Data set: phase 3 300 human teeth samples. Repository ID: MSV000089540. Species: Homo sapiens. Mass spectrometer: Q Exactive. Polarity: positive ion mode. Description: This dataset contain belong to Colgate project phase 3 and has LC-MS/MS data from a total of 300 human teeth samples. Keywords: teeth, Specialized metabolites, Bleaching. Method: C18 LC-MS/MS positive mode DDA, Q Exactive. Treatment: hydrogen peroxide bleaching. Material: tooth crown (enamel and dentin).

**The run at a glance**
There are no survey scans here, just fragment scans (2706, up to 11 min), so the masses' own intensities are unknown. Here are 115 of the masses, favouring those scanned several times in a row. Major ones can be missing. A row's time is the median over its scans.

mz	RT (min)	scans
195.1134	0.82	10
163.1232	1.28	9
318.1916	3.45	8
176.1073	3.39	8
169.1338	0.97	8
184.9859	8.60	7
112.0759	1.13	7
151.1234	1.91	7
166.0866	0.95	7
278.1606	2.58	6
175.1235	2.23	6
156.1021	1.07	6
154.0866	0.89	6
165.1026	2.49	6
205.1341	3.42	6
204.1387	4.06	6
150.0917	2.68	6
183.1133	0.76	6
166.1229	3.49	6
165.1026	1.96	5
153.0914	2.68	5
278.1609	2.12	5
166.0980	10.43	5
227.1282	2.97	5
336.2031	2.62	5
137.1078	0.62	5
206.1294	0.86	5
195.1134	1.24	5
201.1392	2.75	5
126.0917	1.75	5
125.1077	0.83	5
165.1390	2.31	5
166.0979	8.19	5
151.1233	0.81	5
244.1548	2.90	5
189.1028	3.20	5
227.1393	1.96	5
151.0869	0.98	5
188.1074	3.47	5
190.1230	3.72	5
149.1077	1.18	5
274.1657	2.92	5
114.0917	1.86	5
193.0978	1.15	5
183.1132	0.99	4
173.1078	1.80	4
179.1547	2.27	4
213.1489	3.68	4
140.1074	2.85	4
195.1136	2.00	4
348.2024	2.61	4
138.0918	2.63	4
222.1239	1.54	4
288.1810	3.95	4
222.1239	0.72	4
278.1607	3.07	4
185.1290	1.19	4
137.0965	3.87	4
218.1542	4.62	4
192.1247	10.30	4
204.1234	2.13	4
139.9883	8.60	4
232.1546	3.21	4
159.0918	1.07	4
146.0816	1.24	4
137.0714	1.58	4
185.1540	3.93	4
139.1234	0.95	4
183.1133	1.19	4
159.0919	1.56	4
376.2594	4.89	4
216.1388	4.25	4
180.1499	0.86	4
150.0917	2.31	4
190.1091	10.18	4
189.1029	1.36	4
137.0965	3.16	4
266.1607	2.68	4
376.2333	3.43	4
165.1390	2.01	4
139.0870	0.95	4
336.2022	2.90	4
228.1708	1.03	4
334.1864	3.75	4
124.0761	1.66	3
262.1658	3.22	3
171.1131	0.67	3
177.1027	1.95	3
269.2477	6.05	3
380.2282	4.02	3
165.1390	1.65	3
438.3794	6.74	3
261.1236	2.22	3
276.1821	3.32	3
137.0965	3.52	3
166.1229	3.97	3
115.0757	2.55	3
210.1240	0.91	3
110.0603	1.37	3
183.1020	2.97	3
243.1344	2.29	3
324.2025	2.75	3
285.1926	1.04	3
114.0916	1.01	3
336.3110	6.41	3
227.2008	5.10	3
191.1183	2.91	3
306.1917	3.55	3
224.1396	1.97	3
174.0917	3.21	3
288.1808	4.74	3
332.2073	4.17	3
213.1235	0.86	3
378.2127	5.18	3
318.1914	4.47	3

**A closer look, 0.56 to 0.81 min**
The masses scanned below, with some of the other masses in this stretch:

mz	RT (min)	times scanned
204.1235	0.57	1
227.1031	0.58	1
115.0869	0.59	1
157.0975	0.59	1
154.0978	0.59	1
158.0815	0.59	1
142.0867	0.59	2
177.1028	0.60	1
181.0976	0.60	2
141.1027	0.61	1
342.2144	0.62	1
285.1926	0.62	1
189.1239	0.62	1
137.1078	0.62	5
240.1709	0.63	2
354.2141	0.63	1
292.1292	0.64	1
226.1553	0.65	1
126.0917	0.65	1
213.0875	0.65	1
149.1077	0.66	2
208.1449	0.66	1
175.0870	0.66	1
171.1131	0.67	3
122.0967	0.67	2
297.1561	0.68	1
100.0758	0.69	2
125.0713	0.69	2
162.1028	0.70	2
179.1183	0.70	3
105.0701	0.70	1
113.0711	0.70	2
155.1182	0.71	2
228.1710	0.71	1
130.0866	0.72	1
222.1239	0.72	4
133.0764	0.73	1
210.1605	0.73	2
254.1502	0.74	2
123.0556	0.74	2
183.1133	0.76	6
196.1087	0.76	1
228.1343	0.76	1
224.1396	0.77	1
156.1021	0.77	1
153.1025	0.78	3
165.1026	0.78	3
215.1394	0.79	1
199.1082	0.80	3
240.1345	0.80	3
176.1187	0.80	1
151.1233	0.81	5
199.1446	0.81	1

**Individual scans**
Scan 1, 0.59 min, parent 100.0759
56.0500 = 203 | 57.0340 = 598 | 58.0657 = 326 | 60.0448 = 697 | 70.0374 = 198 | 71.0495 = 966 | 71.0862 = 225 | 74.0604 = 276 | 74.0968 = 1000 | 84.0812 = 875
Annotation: Ion formula C5H10NO+; adduct and structure open.
Assigned peaks:
  56.0500: C3H6N+ (loss of C2H4O)
  57.0340: C3H5O+ (loss of C2H5N)
  58.0657: C3H8N+ (loss of C2H2O)
  60.0448: C2H6NO+ (loss of C3H4)
  71.0495: C4H7O+ (loss of CH3N)
  74.0604: C3H8NO+ (loss of C2H2)

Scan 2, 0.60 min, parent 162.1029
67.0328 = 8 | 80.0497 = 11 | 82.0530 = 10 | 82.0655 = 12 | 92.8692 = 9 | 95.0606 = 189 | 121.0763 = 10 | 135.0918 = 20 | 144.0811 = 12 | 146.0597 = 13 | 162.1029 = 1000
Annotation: [M+H]+ of C9H11N3; best candidate, uncertain: 5-(2-pyrrol-1-ylethyl)-1H-imidazole, c1ccn(CCc2cnc[nH]2)c1.
Assigned peaks:
  80.0497: C5H6N+ (loss of C4H6N2)
  82.0655: C5H8N+ (loss of C4H4N2)
  95.0606: C5H7N2+ (loss of C4H5N)
  121.0763: C7H9N2+ (loss of C2H3N)
  135.0918: C8H11N2+ (loss of HCN)
  162.1029: C9H12N3+ precursor
Candidates for C9H11N3 [M+H]+, with the chance of each:
  5-(2-pyrrol-1-ylethyl)-1H-imidazole, c1ccn(CCc2cnc[nH]2)c1, p=69%
  not listed, p=31%

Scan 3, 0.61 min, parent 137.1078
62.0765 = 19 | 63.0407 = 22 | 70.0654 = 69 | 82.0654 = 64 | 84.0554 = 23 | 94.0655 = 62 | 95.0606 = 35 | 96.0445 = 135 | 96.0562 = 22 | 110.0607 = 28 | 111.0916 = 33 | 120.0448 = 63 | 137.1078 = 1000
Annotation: Tentative composition C8H13N2+.

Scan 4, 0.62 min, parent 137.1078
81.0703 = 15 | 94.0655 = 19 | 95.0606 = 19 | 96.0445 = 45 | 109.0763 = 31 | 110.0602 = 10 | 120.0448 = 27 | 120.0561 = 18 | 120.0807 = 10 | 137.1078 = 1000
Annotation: Tentative composition C8H13N2+.

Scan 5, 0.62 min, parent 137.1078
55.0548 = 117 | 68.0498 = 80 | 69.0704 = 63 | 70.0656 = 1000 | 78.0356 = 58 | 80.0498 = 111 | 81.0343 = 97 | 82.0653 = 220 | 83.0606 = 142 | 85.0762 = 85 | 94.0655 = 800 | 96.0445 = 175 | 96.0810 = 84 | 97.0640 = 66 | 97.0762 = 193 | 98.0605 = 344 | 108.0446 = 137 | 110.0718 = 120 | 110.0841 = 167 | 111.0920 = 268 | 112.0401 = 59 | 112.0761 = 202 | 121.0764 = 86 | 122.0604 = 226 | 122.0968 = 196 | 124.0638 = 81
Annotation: Tentative composition C8H13N2+.
Assigned peaks:
  55.0548: C4H7+ (loss of C4H6N2)
  68.0498: C4H6N+ (loss of C4H7N)
  69.0704: C5H9+ (loss of C3H4N2)
  70.0656: C4H8N+ (loss of C4H5N)
  80.0498: C5H6N+ (loss of C3H7N)
  82.0653: C5H8N+ (loss of C3H5N)
  83.0606: C4H7N2+ (loss of C4H6)
  85.0762: C4H9N2+ (loss of C4H4)
  94.0655: C6H8N+ (loss of C2H5N)
  96.0810: C6H10N+ (loss of C2H3N)
  97.0762: C5H9N2+ (loss of C3H4)
  111.0920: C6H11N2+ (loss of C2H2)
  121.0764: C7H9N2+ (loss of CH4)

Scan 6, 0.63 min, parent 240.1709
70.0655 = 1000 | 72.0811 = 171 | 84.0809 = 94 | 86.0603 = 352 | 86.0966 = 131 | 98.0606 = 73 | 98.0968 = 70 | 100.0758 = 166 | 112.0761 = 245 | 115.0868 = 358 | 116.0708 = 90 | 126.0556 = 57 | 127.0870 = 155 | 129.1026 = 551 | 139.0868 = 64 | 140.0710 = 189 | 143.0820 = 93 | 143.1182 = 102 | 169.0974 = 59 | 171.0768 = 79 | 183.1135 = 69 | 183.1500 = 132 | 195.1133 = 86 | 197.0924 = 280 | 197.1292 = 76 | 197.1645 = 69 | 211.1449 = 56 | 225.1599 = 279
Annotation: Tentative composition C12H22N3O2+.
Assigned peaks:
  70.0655: C4H8N+ (loss of C8H14N2O2)
  72.0811: C4H10N+ (loss of C8H12N2O2)
  84.0809: C5H10N+ (loss of C7H12N2O2)
  86.0603: C4H8NO+ (loss of C8H14N2O)
  86.0966: C5H12N+ (loss of C7H10N2O2)
  98.0606: C5H8NO+ (loss of C7H14N2O)
  98.0968: C6H12N+ (loss of C6H10N2O2)
  100.0758: C5H10NO+ (loss of C7H12N2O)
  112.0761: C6H10NO+ (loss of C6H12N2O)
  115.0868: C5H11N2O+ (loss of C7H11NO)
  116.0708: C5H10NO2+ (loss of C7H12N2)
  126.0556: C6H8NO2+ (loss of C6H14N2)
  127.0870: C6H11N2O+ (loss of C6H11NO)
  129.1026: C6H13N2O+ (loss of C6H9NO)
  139.0868: C7H11N2O+ (loss of C5H11NO)
  140.0710: C7H10NO2+ (loss of C5H12N2)
  143.0820: C6H11N2O2+ (loss of C6H11N)
  143.1182: C7H15N2O+ (loss of C5H7NO)
  169.0974: C8H13N2O2+ (loss of C4H9N)
  183.1135: C9H15N2O2+ (loss of C3H7N)
  183.1500: C10H19N2O+ (loss of C2H3NO)
  195.1133: C10H15N2O2+ (loss of C2H7N)
  197.1292: C10H17N2O2+ (loss of C2H5N)
  197.1645: C11H21N2O+ (loss of HNCO)
  211.1449: C11H19N2O2+ (loss of CH3N)

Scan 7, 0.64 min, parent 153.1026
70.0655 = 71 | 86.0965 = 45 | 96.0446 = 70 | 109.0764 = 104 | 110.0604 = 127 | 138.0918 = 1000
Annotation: Ion formula C8H13N2O+; adduct and structure open.

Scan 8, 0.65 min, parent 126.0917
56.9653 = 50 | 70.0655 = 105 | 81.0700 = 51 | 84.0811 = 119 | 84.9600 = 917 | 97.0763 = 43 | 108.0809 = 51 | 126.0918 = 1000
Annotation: Ion formula C7H12NO+; adduct and structure open. A better scan would help confirm this.

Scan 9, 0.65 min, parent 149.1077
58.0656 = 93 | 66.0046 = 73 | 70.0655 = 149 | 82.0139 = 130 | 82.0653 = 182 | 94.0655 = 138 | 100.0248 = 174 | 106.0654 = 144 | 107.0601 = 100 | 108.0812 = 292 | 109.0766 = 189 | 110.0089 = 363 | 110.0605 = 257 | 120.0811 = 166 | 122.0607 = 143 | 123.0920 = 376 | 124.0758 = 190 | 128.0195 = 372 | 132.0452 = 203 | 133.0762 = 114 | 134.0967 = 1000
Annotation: Ion formula C9H13N2+; adduct and structure open.

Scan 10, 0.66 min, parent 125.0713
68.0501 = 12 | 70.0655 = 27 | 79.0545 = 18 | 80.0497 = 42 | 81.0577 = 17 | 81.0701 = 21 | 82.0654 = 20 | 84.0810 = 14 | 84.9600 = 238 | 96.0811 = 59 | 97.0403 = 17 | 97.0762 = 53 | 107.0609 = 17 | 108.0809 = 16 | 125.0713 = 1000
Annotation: Tentative composition C6H9N2O+.

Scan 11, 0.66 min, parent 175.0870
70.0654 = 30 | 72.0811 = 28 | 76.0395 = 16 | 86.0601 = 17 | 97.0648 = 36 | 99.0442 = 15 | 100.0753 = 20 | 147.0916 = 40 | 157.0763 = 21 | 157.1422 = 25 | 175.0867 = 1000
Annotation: Tentative composition C10H11N2O+.
Assigned peaks:
  70.0654: C4H8N+ (loss of C6H3NO)
  86.0601: C4H8NO+ (loss of C6H3N)
  97.0648: C6H9O+ (loss of C4H2N2)
  147.0916: C9H11N2+ (loss of CO)
  157.0763: C10H9N2+ (loss of H2O)
  175.0867: C10H11N2O+ precursor

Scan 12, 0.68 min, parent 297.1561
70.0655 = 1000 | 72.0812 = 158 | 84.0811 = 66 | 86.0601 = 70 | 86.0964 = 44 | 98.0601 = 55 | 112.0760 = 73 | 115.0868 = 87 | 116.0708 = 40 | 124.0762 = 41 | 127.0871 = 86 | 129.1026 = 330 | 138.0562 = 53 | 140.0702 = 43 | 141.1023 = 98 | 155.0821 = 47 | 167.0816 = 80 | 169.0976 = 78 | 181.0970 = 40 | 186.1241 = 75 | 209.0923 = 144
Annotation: C13H21N4O4+; most likely C13H20N4O4 as [M+H]+. No structure assigned.
Assigned peaks:
  70.0655: C4H8N+
  72.0812: C4H10N+
  84.0811: C5H10N+
  86.0601: C4H8NO+
  86.0964: C5H12N+
  98.0601: C5H8NO+ (loss of C8H13N3O3)
  112.0760: C6H10NO+ (loss of C7H11N3O3)
  115.0868: C5H11N2O+ (loss of C8H10N2O3)
  116.0708: C5H10NO2+ (loss of C8H11N3O2)
  124.0762: C7H10NO+ (loss of C6H11N3O3)
  127.0871: C6H11N2O+ (loss of C7H10N2O3)
  129.1026: C6H13N2O+ (loss of C7H8N2O3)
  138.0562: C7H8NO2+ (loss of C6H13N3O2)
  140.0702: C7H10NO2+ (loss of C6H11N3O2)
  141.1023: C7H13N2O+ (loss of C6H8N2O3)
  155.0821: C7H11N2O2+ (loss of C6H10N2O2)
  167.0816: C8H11N2O2+ (loss of C5H10N2O2)
  169.0976: C8H13N2O2+ (loss of C5H8N2O2)
  181.0970: C9H13N2O2+ (loss of C4H8N2O2)
  186.1241: C8H16N3O2+ (loss of C5H5NO2)
  209.0923: C10H13N2O3+ (loss of C3H8N2O)

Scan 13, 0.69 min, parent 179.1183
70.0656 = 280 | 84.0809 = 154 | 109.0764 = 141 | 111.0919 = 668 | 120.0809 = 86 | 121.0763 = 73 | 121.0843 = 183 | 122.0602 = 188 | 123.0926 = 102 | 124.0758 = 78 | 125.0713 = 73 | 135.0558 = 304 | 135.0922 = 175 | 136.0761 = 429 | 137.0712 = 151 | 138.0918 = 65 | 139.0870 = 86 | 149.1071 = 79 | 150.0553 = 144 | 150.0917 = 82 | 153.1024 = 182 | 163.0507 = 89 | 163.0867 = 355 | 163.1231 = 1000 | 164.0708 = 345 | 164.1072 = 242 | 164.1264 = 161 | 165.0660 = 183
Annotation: Tentative composition C10H15N2O+. May be an in-source fragment.
Assigned peaks:
  70.0656: C4H8N+ (loss of C6H7NO)
  84.0809: C5H10N+ (loss of C5H5NO)
  109.0764: C6H9N2+ (loss of C4H6O)
  111.0919: C6H11N2+ (loss of C4H4O)
  120.0809: C8H10N+ (loss of C2H5NO)
  121.0763: C7H9N2+ (loss of C3H6O)
  122.0602: C7H8NO+ (loss of C3H7N)
  123.0926: C7H11N2+ (loss of C3H4O)
  124.0758: C7H10NO+ (loss of C3H5N)
  125.0713: C6H9N2O+ (loss of C4H6)
  135.0558: C7H7N2O+ (loss of C3H8)
  135.0922: C8H11N2+ (loss of C2H4O)
  136.0761: C8H10NO+ (loss of C2H5N)
  137.0712: C7H9N2O+ (loss of C3H6)
  138.0918: C8H12NO+ (loss of C2H3N)
  139.0870: C7H11N2O+ (loss of C3H4)
  149.1071: C9H13N2+ (loss of CH2O)
  150.0917: C9H12NO+ (loss of CH3N)
  153.1024: C8H13N2O+ (loss of C2H2)
  163.0867: C9H11N2O+ (loss of CH4)

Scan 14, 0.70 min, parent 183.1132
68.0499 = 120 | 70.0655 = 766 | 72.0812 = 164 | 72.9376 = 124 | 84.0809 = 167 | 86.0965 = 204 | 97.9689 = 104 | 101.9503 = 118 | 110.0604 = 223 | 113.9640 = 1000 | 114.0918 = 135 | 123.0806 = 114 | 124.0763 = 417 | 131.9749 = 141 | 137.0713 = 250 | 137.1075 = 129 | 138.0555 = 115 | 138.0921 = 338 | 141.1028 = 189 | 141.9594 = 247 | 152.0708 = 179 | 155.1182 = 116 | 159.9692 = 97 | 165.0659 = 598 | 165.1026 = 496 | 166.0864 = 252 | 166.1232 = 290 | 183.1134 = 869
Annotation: Tentative composition C9H15N2O2+. A better scan would help confirm this.
Assigned peaks:
  68.0499: C4H6N+ (loss of C5H9NO2)
  70.0655: C4H8N+ (loss of C5H7NO2)
  72.0812: C4H10N+ (loss of C5H5NO2)
  84.0809: C5H10N+ (loss of C4H5NO2)
  86.0965: C5H12N+ (loss of C4H3NO2)
  110.0604: C6H8NO+ (loss of C3H7NO)
  114.0918: C6H12NO+ (loss of C3H3NO)
  123.0806: C8H11O+ (loss of CH4N2O)
  124.0763: C7H10NO+ (loss of C2H5NO)
  137.0713: C7H9N2O+ (loss of C2H6O)
  137.1075: C8H13N2+ (loss of CH2O2)
  138.0555: C7H8NO2+ (loss of C2H7N)
  138.0921: C8H12NO+ (loss of CH3NO)
  141.1028: C7H13N2O+ (loss of C2H2O)
  152.0708: C8H10NO2+ (loss of CH5N)
  155.1182: C8H15N2O+ (loss of CO)
  165.1026: C9H13N2O+ (loss of H2O)
  166.0864: C9H12NO2+ (loss of NH3)
  183.1134: C9H15N2O2+ precursor

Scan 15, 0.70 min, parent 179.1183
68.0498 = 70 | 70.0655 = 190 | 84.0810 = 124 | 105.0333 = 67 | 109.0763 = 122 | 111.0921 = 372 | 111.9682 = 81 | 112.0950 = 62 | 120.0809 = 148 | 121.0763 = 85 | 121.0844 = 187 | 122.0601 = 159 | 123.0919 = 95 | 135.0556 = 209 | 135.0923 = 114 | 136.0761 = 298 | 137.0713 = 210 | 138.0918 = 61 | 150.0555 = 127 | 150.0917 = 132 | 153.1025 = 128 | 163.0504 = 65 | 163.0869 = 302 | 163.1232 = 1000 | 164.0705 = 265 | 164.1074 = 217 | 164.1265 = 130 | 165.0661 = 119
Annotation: Tentative composition C10H15N2O+. May be an in-source fragment.
Assigned peaks:
  68.0498: C4H6N+ (loss of C6H9NO)
  70.0655: C4H8N+ (loss of C6H7NO)
  84.0810: C5H10N+ (loss of C5H5NO)
  105.0333: C7H5O+ (loss of C3H10N2)
  109.0763: C6H9N2+ (loss of C4H6O)
  111.0921: C6H11N2+ (loss of C4H4O)
  120.0809: C8H10N+ (loss of C2H5NO)
  121.0763: C7H9N2+ (loss of C3H6O)
  122.0601: C7H8NO+ (loss of C3H7N)
  123.0919: C7H11N2+ (loss of C3H4O)
  135.0556: C7H7N2O+ (loss of C3H8)
  135.0923: C8H11N2+ (loss of C2H4O)
  136.0761: C8H10NO+ (loss of C2H5N)
  137.0713: C7H9N2O+ (loss of C3H6)
  138.0918: C8H12NO+ (loss of C2H3N)
  150.0917: C9H12NO+ (loss of CH3N)
  153.1025: C8H13N2O+ (loss of C2H2)
  163.0869: C9H11N2O+ (loss of CH4)

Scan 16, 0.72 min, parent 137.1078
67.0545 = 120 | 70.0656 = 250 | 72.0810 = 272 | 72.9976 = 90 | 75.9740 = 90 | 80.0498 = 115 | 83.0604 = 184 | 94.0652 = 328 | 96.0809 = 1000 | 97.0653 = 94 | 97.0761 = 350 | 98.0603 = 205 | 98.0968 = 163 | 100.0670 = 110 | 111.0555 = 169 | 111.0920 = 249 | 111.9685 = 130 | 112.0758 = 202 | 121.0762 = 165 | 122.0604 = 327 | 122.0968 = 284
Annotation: Tentative composition C8H13N2+.
Assigned peaks:
  67.0545: C5H7+ (loss of C3H6N2)
  70.0656: C4H8N+ (loss of C4H5N)
  72.0810: C4H10N+ (loss of C4H3N)
  80.0498: C5H6N+ (loss of C3H7N)
  83.0604: C4H7N2+ (loss of C4H6)
  94.0652: C6H8N+ (loss of C2H5N)
  96.0809: C6H10N+ (loss of C2H3N)
  97.0761: C5H9N2+ (loss of C3H4)
  98.0968: C6H12N+ (loss of C2HN)
  111.0920: C6H11N2+ (loss of C2H2)
  121.0762: C7H9N2+ (loss of CH4)

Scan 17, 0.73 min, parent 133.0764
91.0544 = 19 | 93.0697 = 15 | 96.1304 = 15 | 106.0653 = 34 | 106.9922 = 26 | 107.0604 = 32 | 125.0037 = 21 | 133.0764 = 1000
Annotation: Ion formula C8H9N2+; adduct and structure open.
Assigned peaks:
  91.0544: C7H7+ (loss of CH2N2)
  93.0697: C7H9+ (loss of CN2)
  106.0653: C7H8N+ (loss of HCN)
  107.0604: C6H7N2+ (loss of C2H2)
  133.0764: C8H9N2+ precursor
Candidates for C8H8N2 [M+H]+, with the chance of each:
  5-Methylbenzimidazole, Cc1ccc2nc[nH]c2c1, p=12%
  not listed, p=88%

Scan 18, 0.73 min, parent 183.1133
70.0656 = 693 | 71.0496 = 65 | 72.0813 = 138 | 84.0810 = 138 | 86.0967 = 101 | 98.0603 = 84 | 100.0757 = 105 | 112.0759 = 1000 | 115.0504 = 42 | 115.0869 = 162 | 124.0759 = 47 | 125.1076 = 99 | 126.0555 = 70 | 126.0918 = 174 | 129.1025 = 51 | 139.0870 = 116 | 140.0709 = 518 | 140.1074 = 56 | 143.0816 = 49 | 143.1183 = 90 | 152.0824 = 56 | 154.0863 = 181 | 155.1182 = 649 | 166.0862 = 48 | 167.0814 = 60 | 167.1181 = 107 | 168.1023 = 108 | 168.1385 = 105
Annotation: Tentative composition C9H15N2O2+.
Assigned peaks:
  70.0656: C4H8N+ (loss of C5H7NO2)
  71.0496: C4H7O+ (loss of C5H8N2O)
  72.0813: C4H10N+ (loss of C5H5NO2)
  84.0810: C5H10N+ (loss of C4H5NO2)
  86.0967: C5H12N+ (loss of C4H3NO2)
  98.0603: C5H8NO+ (loss of C4H7NO)
  100.0757: C5H10NO+ (loss of C4H5NO)
  112.0759: C6H10NO+ (loss of C3H5NO)
  115.0504: C4H7N2O2+ (loss of C5H8)
  115.0869: C5H11N2O+ (loss of C4H4O)
  124.0759: C7H10NO+ (loss of C2H5NO)
  125.1076: C7H13N2+ (loss of C2H2O2)
  126.0555: C6H8NO2+ (loss of C3H7N)
  126.0918: C7H12NO+ (loss of C2H3NO)
  129.1025: C6H13N2O+ (loss of C3H2O)
  139.0870: C7H11N2O+ (loss of C2H4O)
  140.0709: C7H10NO2+ (loss of C2H5N)
  140.1074: C8H14NO+ (loss of HNCO)
  143.0816: C6H11N2O2+ (loss of C3H4)
  154.0863: C8H12NO2+ (loss of CH3N)
  155.1182: C8H15N2O+ (loss of CO)
  166.0862: C9H12NO2+ (loss of NH3)
  167.0814: C8H11N2O2+ (loss of CH4)

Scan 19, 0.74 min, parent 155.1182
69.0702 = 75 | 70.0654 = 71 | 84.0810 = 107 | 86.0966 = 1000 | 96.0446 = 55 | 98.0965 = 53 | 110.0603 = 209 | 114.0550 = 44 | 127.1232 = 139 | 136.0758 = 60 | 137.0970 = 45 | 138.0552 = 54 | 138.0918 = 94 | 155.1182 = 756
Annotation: Ion formula C8H15N2O+; adduct and structure open.
Assigned peaks:
  69.0702: C5H9+ (loss of C3H6N2O)
  70.0654: C4H8N+ (loss of C4H7NO)
  84.0810: C5H10N+ (loss of C3H5NO)
  86.0966: C5H12N+ (loss of C3H3NO)
  96.0446: C5H6NO+ (loss of C3H9N)
  98.0965: C6H12N+ (loss of C2H3NO)
  110.0603: C6H8NO+ (loss of C2H7N)
  127.1232: C7H15N2+ (loss of CO)
  138.0918: C8H12NO+ (loss of NH3)
  155.1182: C8H15N2O+ precursor

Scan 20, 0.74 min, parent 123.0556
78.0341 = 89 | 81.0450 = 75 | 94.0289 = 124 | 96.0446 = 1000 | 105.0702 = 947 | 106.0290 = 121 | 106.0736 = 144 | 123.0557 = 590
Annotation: C6H7N2O+; most likely C6H6N2O as [M+H]+. No structure assigned.
Assigned peaks:
  78.0341: C5H4N+ (loss of CH3NO)
  81.0450: C4H5N2+ (loss of C2H2O)
  94.0289: C5H4NO+ (loss of CH3N)
  96.0446: C5H6NO+ (loss of HCN)
  106.0290: C6H4NO+ (loss of NH3)
  123.0557: C6H7N2O+ precursor
Candidates for C6H6N2O [M+H]+, with the chance of each:
  Picolinamide, NC(=O)c1ccccn1, p=19%
  not listed, p=81%

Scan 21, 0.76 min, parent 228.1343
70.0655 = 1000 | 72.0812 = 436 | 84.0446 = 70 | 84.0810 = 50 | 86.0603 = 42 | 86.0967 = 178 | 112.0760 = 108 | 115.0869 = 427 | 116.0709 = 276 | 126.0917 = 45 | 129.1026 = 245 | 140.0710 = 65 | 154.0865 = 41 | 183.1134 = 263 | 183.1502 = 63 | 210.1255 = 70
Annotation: Ion formula C10H18N3O3+; adduct and structure open.
Assigned peaks:
  70.0655: C4H8N+ (loss of C6H10N2O3)
  72.0812: C4H10N+ (loss of C6H8N2O3)
  84.0446: C4H6NO+ (loss of C6H12N2O2)
  84.0810: C5H10N+ (loss of C5H8N2O3)
  86.0603: C4H8NO+ (loss of C6H10N2O2)
  86.0967: C5H12N+ (loss of C5H6N2O3)
  112.0760: C6H10NO+ (loss of C4H8N2O2)
  115.0869: C5H11N2O+ (loss of C5H7NO2)
  116.0709: C5H10NO2+ (loss of C5H8N2O)
  126.0917: C7H12NO+ (loss of C3H6N2O2)
  129.1026: C6H13N2O+ (loss of C4H5NO2)
  140.0710: C7H10NO2+ (loss of C3H8N2O)
  154.0865: C8H12NO2+ (loss of C2H6N2O)
  183.1134: C9H15N2O2+ (loss of CH3NO)

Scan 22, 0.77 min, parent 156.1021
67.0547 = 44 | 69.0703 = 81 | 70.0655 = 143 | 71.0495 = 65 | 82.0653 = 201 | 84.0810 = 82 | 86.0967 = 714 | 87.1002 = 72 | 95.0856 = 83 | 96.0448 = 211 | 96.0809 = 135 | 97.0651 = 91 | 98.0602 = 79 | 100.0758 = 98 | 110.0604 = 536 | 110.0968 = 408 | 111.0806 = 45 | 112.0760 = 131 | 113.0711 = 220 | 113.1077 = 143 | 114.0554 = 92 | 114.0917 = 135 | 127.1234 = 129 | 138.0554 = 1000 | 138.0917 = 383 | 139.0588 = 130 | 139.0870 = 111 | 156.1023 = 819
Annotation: Ion formula C8H14NO2+; adduct and structure open.
Assigned peaks:
  67.0547: C5H7+ (loss of C3H7NO2)
  69.0703: C5H9+ (loss of C3H5NO2)
  70.0655: C4H8N+ (loss of C4H6O2)
  71.0495: C4H7O+ (loss of C4H7NO)
  82.0653: C5H8N+ (loss of C3H6O2)
  84.0810: C5H10N+ (loss of C3H4O2)
  86.0967: C5H12N+ (loss of C3H2O2)
  95.0856: C7H11+ (loss of CH3NO2)
  96.0448: C5H6NO+ (loss of C3H8O)
  96.0809: C6H10N+ (loss of C2H4O2)
  97.0651: C6H9O+ (loss of C2H5NO)
  98.0602: C5H8NO+ (loss of C3H6O)
  100.0758: C5H10NO+ (loss of C3H4O)
  110.0604: C6H8NO+ (loss of C2H6O)
  110.0968: C7H12N+ (loss of CH2O2)
  111.0806: C7H11O+ (loss of CH3NO)
  112.0760: C6H10NO+ (loss of C2H4O)
  114.0554: C5H8NO2+ (loss of C3H6)
  114.0917: C6H12NO+ (loss of C2H2O)
  138.0917: C8H12NO+ (loss of H2O)
  156.1023: C8H14NO2+ precursor

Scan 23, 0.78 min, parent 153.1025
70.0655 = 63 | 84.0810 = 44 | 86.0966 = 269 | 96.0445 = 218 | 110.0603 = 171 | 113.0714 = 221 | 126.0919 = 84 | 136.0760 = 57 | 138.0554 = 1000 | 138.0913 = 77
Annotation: Ion formula C8H13N2O+; adduct and structure open. Much of the strong signal is not assigned to this ion.

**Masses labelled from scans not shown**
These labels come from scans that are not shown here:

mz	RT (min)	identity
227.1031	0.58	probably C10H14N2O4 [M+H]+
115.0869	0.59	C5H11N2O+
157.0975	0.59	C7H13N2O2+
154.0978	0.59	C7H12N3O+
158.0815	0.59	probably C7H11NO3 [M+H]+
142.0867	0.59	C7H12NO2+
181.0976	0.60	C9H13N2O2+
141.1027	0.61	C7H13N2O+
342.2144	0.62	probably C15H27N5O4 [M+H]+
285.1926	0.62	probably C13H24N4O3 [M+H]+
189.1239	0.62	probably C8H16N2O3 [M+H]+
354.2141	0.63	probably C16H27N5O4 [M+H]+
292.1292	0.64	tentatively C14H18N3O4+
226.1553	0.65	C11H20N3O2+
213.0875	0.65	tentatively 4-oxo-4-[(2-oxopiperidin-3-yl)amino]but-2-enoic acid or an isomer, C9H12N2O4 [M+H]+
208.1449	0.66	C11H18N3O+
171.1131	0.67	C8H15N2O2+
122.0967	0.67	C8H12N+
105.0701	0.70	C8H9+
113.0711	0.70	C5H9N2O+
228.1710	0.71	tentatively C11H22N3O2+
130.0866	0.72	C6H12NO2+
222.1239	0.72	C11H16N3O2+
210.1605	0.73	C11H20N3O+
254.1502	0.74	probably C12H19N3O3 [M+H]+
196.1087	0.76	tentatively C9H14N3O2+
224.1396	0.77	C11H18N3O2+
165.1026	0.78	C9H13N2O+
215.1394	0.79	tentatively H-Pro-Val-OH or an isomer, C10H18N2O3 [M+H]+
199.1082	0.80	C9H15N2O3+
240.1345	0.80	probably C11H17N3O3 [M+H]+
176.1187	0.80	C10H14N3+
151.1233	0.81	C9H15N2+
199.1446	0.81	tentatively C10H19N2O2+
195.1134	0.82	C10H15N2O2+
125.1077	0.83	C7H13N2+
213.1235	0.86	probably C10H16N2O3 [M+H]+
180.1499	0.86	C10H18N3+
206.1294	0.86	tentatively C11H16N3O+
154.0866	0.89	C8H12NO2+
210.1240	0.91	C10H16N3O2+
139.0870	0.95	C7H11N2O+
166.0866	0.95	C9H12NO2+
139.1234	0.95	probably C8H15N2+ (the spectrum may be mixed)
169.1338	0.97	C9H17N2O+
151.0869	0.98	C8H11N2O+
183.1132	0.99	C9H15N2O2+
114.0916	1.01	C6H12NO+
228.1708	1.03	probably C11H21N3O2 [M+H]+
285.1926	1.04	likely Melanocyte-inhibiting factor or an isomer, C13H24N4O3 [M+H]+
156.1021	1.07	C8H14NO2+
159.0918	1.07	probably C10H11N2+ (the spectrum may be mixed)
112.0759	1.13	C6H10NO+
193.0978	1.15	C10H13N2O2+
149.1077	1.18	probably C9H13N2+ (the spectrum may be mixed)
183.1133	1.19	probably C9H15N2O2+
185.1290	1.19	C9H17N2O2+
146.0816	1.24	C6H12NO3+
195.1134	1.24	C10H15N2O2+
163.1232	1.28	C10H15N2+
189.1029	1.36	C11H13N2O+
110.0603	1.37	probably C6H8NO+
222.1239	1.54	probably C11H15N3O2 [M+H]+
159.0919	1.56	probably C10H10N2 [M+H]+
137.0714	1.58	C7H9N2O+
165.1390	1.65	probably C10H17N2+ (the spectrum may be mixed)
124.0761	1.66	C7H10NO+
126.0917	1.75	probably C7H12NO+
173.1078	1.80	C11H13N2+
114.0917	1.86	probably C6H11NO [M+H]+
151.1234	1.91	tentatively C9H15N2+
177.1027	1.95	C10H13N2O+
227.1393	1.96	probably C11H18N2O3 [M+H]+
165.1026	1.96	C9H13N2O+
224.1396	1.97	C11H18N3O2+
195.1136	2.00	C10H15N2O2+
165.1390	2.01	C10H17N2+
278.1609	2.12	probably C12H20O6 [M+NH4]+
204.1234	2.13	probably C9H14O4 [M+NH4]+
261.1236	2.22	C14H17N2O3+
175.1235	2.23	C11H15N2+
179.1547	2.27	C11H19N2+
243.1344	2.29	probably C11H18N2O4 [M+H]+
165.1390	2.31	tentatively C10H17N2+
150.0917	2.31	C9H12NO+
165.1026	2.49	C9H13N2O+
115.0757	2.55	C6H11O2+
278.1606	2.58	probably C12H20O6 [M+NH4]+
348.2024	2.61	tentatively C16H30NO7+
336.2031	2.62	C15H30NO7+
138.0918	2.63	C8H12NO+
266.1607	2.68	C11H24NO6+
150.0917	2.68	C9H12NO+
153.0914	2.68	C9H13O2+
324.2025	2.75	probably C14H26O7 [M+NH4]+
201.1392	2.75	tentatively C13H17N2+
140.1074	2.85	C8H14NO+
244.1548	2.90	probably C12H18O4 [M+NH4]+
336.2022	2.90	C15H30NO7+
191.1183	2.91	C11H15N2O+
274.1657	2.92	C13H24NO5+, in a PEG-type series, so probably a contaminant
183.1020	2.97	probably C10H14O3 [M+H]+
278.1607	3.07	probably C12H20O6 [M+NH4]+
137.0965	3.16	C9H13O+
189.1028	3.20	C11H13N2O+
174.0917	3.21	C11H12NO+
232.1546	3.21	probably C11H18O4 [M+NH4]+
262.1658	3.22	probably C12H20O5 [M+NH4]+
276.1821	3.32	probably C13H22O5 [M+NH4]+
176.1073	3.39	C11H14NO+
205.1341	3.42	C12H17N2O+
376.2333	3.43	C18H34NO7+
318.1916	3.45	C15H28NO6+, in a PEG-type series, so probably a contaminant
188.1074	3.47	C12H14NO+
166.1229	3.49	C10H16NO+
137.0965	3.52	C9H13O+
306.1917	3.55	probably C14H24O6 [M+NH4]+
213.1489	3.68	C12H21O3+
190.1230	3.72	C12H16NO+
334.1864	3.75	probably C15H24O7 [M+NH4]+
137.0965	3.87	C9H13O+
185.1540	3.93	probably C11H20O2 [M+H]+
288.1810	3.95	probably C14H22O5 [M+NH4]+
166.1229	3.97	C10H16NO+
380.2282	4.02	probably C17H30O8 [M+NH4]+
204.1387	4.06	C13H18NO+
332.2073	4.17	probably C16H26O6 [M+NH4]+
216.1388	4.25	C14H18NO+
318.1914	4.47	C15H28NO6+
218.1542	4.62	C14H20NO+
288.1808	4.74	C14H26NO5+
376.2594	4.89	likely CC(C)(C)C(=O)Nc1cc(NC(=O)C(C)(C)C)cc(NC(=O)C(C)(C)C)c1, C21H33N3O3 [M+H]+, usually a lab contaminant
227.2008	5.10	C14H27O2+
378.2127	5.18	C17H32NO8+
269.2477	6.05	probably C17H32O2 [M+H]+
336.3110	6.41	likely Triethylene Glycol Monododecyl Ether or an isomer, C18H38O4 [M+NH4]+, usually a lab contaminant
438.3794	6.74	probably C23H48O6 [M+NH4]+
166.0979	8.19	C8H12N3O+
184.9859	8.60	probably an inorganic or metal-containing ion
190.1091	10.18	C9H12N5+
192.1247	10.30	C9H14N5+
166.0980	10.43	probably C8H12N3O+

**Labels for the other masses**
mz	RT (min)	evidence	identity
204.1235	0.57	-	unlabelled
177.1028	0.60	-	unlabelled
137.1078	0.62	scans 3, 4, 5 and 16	tentatively C8H13N2+
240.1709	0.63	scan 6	tentatively C12H22N3O2+
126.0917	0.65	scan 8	probably C7H12NO+
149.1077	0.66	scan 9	probably C9H13N2+
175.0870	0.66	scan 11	tentatively C10H11N2O+
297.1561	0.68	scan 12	probably C13H20N4O4 [M+H]+
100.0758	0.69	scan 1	C5H10NO+
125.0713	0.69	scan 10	tentatively C6H9N2O+
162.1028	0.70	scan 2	tentatively 5-(2-pyrrol-1-ylethyl)-1H-imidazole, C9H11N3 [M+H]+
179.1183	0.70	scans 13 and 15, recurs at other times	tentatively C10H15N2O+ (perhaps background, or a peak's tail)
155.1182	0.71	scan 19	C8H15N2O+
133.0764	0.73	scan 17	C8H9N2+
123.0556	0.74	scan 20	probably C6H6N2O [M+H]+
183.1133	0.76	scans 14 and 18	tentatively C9H15N2O2+
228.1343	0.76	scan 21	C10H18N3O3+
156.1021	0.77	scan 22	C8H14NO2+
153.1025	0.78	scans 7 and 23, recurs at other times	probably C8H13N2O+ (perhaps background, or a peak's tail)
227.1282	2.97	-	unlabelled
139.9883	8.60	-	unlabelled